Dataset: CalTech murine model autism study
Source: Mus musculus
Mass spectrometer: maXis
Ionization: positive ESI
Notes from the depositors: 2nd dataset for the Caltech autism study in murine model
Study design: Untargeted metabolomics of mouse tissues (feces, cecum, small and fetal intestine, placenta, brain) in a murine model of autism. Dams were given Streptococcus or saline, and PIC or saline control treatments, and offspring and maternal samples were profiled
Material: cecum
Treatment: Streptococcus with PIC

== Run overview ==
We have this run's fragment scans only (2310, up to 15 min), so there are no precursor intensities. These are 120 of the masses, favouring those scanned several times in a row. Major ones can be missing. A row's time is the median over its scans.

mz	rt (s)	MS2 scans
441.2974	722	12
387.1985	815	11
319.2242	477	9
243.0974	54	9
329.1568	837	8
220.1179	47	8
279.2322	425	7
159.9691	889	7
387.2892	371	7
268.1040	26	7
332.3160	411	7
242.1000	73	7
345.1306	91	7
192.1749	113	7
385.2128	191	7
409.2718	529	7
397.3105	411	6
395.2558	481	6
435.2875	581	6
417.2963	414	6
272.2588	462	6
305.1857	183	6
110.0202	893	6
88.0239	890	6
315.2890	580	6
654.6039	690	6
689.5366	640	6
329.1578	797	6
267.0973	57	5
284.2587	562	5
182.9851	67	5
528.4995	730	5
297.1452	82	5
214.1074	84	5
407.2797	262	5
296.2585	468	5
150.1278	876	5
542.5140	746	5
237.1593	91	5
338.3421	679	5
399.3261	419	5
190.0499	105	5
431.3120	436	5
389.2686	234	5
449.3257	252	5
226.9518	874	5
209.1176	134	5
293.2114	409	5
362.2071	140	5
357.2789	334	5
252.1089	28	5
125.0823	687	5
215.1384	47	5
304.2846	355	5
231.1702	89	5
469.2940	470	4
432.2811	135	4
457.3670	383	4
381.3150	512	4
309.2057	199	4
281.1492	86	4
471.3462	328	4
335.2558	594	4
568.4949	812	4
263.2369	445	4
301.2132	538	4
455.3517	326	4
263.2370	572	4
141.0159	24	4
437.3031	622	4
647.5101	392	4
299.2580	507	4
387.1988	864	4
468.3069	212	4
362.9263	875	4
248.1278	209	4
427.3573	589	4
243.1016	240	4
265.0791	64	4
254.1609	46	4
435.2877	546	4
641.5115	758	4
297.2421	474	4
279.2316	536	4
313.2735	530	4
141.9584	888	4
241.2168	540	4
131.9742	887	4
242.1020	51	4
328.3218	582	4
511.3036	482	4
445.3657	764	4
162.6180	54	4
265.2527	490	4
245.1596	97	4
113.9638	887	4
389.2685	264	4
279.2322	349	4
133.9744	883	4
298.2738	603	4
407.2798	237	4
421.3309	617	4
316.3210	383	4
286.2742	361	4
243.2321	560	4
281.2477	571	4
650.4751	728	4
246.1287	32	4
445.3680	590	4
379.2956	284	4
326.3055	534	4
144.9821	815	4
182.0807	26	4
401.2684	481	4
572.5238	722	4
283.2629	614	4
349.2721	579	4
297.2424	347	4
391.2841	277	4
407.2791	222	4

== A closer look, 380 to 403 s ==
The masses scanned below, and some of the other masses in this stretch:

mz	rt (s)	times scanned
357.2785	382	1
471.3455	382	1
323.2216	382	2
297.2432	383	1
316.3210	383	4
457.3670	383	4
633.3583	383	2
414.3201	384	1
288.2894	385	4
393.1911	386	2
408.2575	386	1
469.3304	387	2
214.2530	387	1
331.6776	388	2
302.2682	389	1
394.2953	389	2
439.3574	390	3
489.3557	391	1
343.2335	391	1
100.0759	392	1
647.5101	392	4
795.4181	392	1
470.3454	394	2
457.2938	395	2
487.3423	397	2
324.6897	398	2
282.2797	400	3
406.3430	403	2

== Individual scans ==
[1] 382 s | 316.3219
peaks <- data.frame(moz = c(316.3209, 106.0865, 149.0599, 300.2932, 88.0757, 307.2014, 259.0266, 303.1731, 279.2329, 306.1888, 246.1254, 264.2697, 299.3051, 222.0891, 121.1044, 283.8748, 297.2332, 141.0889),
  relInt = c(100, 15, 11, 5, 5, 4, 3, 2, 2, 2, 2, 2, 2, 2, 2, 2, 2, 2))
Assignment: Ion formula probably C19H42NO2+.

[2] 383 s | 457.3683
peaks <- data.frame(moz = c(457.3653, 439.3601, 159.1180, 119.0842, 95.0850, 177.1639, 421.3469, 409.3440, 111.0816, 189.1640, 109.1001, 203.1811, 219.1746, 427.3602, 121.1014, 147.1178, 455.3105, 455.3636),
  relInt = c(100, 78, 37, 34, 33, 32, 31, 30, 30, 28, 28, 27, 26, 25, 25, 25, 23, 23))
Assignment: Likely formula C30H48O3 ([M+H]+, ion C30H49O3+).
Fragment ions:
- 95.0850 C7H11+
- 109.1001 C8H13+
- 111.0816 C7H11O+
- 121.1014 C9H13+
- 147.1178 C11H15+
- 159.1180 C12H15+
- 177.1639 C13H21+
- 189.1640 C14H21+
- 203.1811 C15H23+
- 219.1746 C15H23O+
- 409.3440 C29H45O+ loss of CH4O2
- 421.3469 C30H45O+ loss of 2 H2O
- 427.3602 C29H47O2+ loss of CH2O
- 439.3601 C30H47O2+ loss of H2O
- 457.3653 C30H49O3+ precursor

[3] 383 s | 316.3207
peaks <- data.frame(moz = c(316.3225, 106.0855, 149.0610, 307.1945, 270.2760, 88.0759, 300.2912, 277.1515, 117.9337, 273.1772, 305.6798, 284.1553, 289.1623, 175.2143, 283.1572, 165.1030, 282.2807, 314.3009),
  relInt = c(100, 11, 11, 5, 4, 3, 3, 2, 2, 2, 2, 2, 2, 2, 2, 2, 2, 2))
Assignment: Ion formula probably C19H42NO2+.

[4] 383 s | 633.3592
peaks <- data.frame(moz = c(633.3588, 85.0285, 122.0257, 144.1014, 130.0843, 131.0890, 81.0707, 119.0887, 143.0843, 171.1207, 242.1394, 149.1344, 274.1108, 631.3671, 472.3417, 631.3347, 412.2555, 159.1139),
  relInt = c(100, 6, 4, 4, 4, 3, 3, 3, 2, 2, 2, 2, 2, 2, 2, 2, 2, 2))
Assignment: Fragments with one fitting formula: 85.0285 C4H5O2+, 81.0707 C6H9+.

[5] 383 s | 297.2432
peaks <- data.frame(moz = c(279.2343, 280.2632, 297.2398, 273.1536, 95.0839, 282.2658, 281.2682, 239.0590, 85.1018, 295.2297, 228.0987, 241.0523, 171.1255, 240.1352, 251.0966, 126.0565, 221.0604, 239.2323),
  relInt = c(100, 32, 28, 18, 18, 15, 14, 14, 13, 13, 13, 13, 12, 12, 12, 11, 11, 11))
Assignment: Ion formula probably C18H33O3+. Some main peaks are unassigned, so the spectrum may be mixed.

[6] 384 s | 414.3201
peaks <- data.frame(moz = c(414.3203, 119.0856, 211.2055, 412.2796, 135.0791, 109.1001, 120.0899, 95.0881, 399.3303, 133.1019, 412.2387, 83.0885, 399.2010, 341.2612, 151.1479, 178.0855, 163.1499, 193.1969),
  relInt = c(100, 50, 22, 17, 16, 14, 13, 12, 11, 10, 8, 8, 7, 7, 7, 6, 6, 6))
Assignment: Fragments with one fitting formula: 151.1479 C11H19+, 133.1019 C10H13+, 119.0856 C9H11+.

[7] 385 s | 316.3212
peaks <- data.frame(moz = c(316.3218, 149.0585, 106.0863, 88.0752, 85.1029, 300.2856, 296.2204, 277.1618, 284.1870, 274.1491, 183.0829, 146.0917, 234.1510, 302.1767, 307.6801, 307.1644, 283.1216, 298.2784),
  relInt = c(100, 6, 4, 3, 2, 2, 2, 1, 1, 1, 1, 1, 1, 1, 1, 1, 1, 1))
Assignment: Ion formula probably C19H42NO2+.

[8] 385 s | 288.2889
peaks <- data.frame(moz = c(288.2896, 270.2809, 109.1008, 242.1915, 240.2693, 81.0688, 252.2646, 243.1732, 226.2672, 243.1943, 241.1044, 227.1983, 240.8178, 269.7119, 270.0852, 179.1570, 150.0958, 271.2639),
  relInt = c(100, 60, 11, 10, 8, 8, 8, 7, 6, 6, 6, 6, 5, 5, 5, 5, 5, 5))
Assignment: Likely formula C17H37NO2 ([M+H]+, ion C17H38NO2+).
Fragment ions:
- 81.0688 C6H9+
- 109.1008 C8H13+
- 240.2693 C16H34N+ loss of CH4O2
- 270.2809 C17H36NO+ loss of H2O
- 271.2639 C17H35O2+ loss of NH3
- 288.2896 C17H38NO2+ precursor

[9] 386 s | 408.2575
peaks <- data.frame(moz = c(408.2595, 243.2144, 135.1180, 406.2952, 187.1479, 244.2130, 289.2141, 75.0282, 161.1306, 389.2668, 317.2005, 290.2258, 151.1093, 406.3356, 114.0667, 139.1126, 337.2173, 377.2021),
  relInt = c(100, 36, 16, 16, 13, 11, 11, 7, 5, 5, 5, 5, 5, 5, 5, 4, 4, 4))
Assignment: Fragments with one fitting formula: 139.1126 C9H15O+, 135.1180 C10H15+.

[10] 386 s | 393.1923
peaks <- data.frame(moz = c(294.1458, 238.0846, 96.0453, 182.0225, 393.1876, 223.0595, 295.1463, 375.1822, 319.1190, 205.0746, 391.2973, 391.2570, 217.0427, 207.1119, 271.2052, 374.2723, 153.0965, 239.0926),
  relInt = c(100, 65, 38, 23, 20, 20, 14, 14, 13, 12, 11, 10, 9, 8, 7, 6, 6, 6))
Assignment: Mass differences fit H2O to 375.1822. Fragments with one fitting formula: 96.0453 C5H6NO+.

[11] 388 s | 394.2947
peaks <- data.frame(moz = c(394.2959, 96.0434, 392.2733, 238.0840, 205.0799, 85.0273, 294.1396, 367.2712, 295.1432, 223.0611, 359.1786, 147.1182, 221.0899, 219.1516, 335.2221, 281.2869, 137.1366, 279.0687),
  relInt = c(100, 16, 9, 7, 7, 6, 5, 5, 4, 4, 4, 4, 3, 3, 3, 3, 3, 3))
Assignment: Ion formula probably C23H40NO4+. This ion alone may not settle the call.

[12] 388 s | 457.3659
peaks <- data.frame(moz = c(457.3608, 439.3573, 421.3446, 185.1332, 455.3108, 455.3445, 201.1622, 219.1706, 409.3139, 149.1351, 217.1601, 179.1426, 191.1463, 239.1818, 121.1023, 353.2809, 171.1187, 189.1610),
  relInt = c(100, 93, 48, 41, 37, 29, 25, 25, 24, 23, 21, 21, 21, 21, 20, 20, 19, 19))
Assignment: Mass differences fit H2O to 439.3573, 2 H2O to 421.3446. Fragments with one fitting formula: 121.1023 C9H13+.

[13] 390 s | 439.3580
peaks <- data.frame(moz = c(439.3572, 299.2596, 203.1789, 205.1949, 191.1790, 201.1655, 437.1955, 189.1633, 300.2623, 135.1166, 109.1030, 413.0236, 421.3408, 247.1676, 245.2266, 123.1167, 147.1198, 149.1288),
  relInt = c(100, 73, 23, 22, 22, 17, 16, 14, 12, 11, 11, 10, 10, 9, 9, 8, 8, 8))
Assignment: Composition C30H47O2+; not identified further.

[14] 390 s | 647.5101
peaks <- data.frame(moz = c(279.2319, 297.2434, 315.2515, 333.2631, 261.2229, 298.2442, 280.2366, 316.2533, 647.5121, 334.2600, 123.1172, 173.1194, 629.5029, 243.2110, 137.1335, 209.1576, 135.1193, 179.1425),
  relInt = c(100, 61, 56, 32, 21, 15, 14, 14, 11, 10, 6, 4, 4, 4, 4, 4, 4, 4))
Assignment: Ion formula probably C36H71O9+. A better scan would help confirm this.
Fragment ions:
- 123.1172 C9H15+
- 137.1335 C10H17+
- 243.2110 C18H27+
- 261.2229 C18H29O+
- 279.2319 C18H31O2+
- 297.2434 C18H33O3+
- 315.2515 C18H35O4+
- 333.2631 C18H37O5+
- 629.5029 C36H69O8+ loss of H2O
- 647.5121 C36H71O9+ precursor
Chance of each structure for C36H70O9 [M+H]+:
- 11% O=C(O)CCCCCCCC(O)C(O)CCCCCCCCOC(=O)CCCCCCCC(O)C(O)CCCCCCCCO
- 89% something else

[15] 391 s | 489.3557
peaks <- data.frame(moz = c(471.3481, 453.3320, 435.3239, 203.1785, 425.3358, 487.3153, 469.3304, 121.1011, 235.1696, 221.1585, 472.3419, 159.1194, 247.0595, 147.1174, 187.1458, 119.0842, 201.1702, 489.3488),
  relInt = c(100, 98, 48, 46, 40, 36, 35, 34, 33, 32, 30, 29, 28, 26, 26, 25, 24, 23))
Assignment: Composition C30H49O5+; not identified further.

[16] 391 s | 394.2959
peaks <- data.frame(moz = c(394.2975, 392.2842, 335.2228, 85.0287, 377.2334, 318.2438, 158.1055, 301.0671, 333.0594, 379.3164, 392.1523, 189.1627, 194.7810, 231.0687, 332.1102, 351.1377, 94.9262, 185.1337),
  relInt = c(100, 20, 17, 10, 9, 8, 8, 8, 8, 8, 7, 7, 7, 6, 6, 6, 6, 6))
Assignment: Ion formula probably C23H40NO4+. This ion alone may not settle the call.

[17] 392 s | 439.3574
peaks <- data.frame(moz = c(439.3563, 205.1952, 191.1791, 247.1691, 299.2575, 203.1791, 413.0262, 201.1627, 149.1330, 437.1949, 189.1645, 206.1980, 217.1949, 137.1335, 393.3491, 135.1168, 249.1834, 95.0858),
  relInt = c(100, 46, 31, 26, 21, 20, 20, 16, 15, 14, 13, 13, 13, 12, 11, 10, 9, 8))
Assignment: Composition C30H47O2+; not identified further.
Fragment ions:
- 95.0858 C7H11+
- 135.1168 C10H15+
- 137.1335 C10H17+
- 149.1330 C11H17+
- 189.1645 C14H21+
- 191.1791 C14H23+
- 201.1627 C15H21+
- 203.1791 C15H23+
- 205.1952 C15H25+
- 217.1949 C16H25+
- 247.1691 C16H23O2+
- 249.1834 C16H25O2+
- 393.3491 C29H45+ loss of CH2O2
- 439.3563 C30H47O2+ precursor

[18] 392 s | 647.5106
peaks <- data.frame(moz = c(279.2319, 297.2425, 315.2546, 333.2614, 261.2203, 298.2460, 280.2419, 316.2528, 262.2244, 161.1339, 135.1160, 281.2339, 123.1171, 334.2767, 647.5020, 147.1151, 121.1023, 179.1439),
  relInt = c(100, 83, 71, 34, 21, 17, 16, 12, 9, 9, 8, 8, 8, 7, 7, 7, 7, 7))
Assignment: Ion formula probably C36H71O9+. A better scan would help confirm this.
Fragment ions:
- 121.1023 C9H13+
- 123.1171 C9H15+
- 135.1160 C10H15+
- 161.1339 C12H17+
- 179.1439 C12H19O+
- 261.2203 C18H29O+
- 279.2319 C18H31O2+
- 297.2425 C18H33O3+
- 315.2546 C18H35O4+
- 333.2614 C18H37O5+
- 647.5020 C36H71O9+ precursor
Chance of each structure for C36H70O9 [M+H]+:
- 11% O=C(O)CCCCCCCC(O)C(O)CCCCCCCCOC(=O)CCCCCCCC(O)C(O)CCCCCCCCO
- 89% something else

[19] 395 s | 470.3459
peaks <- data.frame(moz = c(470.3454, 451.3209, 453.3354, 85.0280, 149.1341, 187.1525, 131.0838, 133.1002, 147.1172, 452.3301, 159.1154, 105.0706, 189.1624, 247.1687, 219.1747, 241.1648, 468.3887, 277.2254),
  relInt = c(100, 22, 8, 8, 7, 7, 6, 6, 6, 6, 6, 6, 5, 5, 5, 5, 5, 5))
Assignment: Ion formula probably C26H48NO6+. A better scan would help confirm this.

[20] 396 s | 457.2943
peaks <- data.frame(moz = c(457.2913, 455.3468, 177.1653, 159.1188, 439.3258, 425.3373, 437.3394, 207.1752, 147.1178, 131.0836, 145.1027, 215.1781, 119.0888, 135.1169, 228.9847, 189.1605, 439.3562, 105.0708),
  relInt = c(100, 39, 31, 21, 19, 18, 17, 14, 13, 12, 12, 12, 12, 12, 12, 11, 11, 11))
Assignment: Ion formula probably C28H41O5+.

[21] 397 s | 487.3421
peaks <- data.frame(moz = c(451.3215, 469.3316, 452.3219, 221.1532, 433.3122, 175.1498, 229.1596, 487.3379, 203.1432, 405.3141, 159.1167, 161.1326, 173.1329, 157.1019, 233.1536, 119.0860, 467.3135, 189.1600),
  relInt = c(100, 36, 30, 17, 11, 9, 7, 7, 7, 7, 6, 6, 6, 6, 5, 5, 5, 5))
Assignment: Composition C30H47O5+; not identified further.
Fragment ions:
- 119.0860 C9H11+
- 157.1019 C12H13+
- 159.1167 C12H15+
- 161.1326 C12H17+
- 173.1329 C13H17+
- 203.1432 C14H19O+
- 221.1532 C14H21O2+
- 229.1596 C16H21O+
- 233.1536 C15H21O2+
- 405.3141 C29H41O+
- 433.3122 C30H41O2+ loss of 3 H2O
- 451.3215 C30H43O3+ loss of 2 H2O
- 469.3316 C30H45O4+ loss of H2O
- 487.3379 C30H47O5+ precursor

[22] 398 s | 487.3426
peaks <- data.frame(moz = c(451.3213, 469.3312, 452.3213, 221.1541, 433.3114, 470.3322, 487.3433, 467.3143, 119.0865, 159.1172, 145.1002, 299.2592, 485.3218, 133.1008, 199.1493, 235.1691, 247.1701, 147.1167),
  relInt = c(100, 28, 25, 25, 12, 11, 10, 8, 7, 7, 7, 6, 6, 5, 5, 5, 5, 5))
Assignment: Composition C30H47O5+; not identified further.
Fragment ions:
- 119.0865 C9H11+
- 133.1008 C10H13+
- 145.1002 C11H13+
- 147.1167 C11H15+
- 159.1172 C12H15+
- 199.1493 C15H19+
- 221.1541 C14H21O2+
- 235.1691 C15H23O2+
- 247.1701 C16H23O2+
- 299.2592 C18H35O3+
- 433.3114 C30H41O2+ loss of 3 H2O
- 451.3213 C30H43O3+ loss of 2 H2O
- 469.3312 C30H45O4+ loss of H2O
- 487.3433 C30H47O5+ precursor

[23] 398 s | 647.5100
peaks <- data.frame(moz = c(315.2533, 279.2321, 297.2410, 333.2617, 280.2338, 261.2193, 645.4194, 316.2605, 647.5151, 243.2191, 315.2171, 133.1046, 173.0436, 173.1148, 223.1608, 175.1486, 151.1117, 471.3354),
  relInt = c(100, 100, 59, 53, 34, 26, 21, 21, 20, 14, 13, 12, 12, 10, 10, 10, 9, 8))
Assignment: Ion formula probably C36H71O9+.
Fragment ions:
- 151.1117 C10H15O+
- 173.0436 C7H9O5+
- 175.1486 C13H19+
- 261.2193 C18H29O+
- 279.2321 C18H31O2+
- 297.2410 C18H33O3+
- 315.2171 C17H31O5+
- 315.2533 C18H35O4+
- 333.2617 C18H37O5+
- 647.5151 C36H71O9+ precursor
Chance of each structure for C36H70O9 [M+H]+:
- 15% O=C(O)CCCCCCCC(O)C(O)CCCCCCCCOC(=O)CCCCCCCC(O)C(O)CCCCCCCCO
- 85% something else

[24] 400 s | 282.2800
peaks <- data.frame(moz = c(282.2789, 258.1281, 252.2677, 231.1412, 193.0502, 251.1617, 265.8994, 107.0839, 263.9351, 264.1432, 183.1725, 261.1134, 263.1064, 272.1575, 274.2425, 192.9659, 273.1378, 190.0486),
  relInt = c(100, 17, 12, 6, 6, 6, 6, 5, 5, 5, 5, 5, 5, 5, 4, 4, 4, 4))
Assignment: Ion formula probably C18H36NO+. A better scan would help confirm this.

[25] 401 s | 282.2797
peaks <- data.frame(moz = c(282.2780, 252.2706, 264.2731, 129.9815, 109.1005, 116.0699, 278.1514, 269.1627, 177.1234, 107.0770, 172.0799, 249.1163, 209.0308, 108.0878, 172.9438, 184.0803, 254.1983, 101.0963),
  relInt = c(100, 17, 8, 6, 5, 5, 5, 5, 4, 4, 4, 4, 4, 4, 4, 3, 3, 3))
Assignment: Ion formula probably C18H36NO+.

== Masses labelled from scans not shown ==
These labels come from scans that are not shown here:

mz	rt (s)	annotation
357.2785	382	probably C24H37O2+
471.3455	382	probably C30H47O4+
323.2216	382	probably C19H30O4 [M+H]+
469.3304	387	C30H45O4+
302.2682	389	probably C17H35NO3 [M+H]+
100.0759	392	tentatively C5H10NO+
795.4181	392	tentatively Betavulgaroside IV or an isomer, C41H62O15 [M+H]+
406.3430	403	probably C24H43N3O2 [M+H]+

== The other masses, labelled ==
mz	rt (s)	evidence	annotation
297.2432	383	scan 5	tentatively C18H33O3+ (the spectrum may be mixed)
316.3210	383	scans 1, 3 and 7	tentatively C19H42NO2+
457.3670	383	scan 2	probably C30H48O3 [M+H]+
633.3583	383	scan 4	unknown
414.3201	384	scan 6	unknown
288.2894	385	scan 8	probably C17H37NO2 [M+H]+
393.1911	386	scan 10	unknown
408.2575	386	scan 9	unknown
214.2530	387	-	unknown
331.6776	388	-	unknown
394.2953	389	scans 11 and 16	tentatively C23H40NO4+
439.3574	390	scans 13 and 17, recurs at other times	probably C30H47O2+ (perhaps background, or a peak's tail)
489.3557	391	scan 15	probably C30H49O5+
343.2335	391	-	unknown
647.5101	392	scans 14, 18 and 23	tentatively C36H71O9+
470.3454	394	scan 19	tentatively C26H48NO6+
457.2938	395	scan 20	tentatively C28H41O5+
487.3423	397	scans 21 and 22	C30H47O5+
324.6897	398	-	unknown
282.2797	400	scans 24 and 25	tentatively C18H36NO+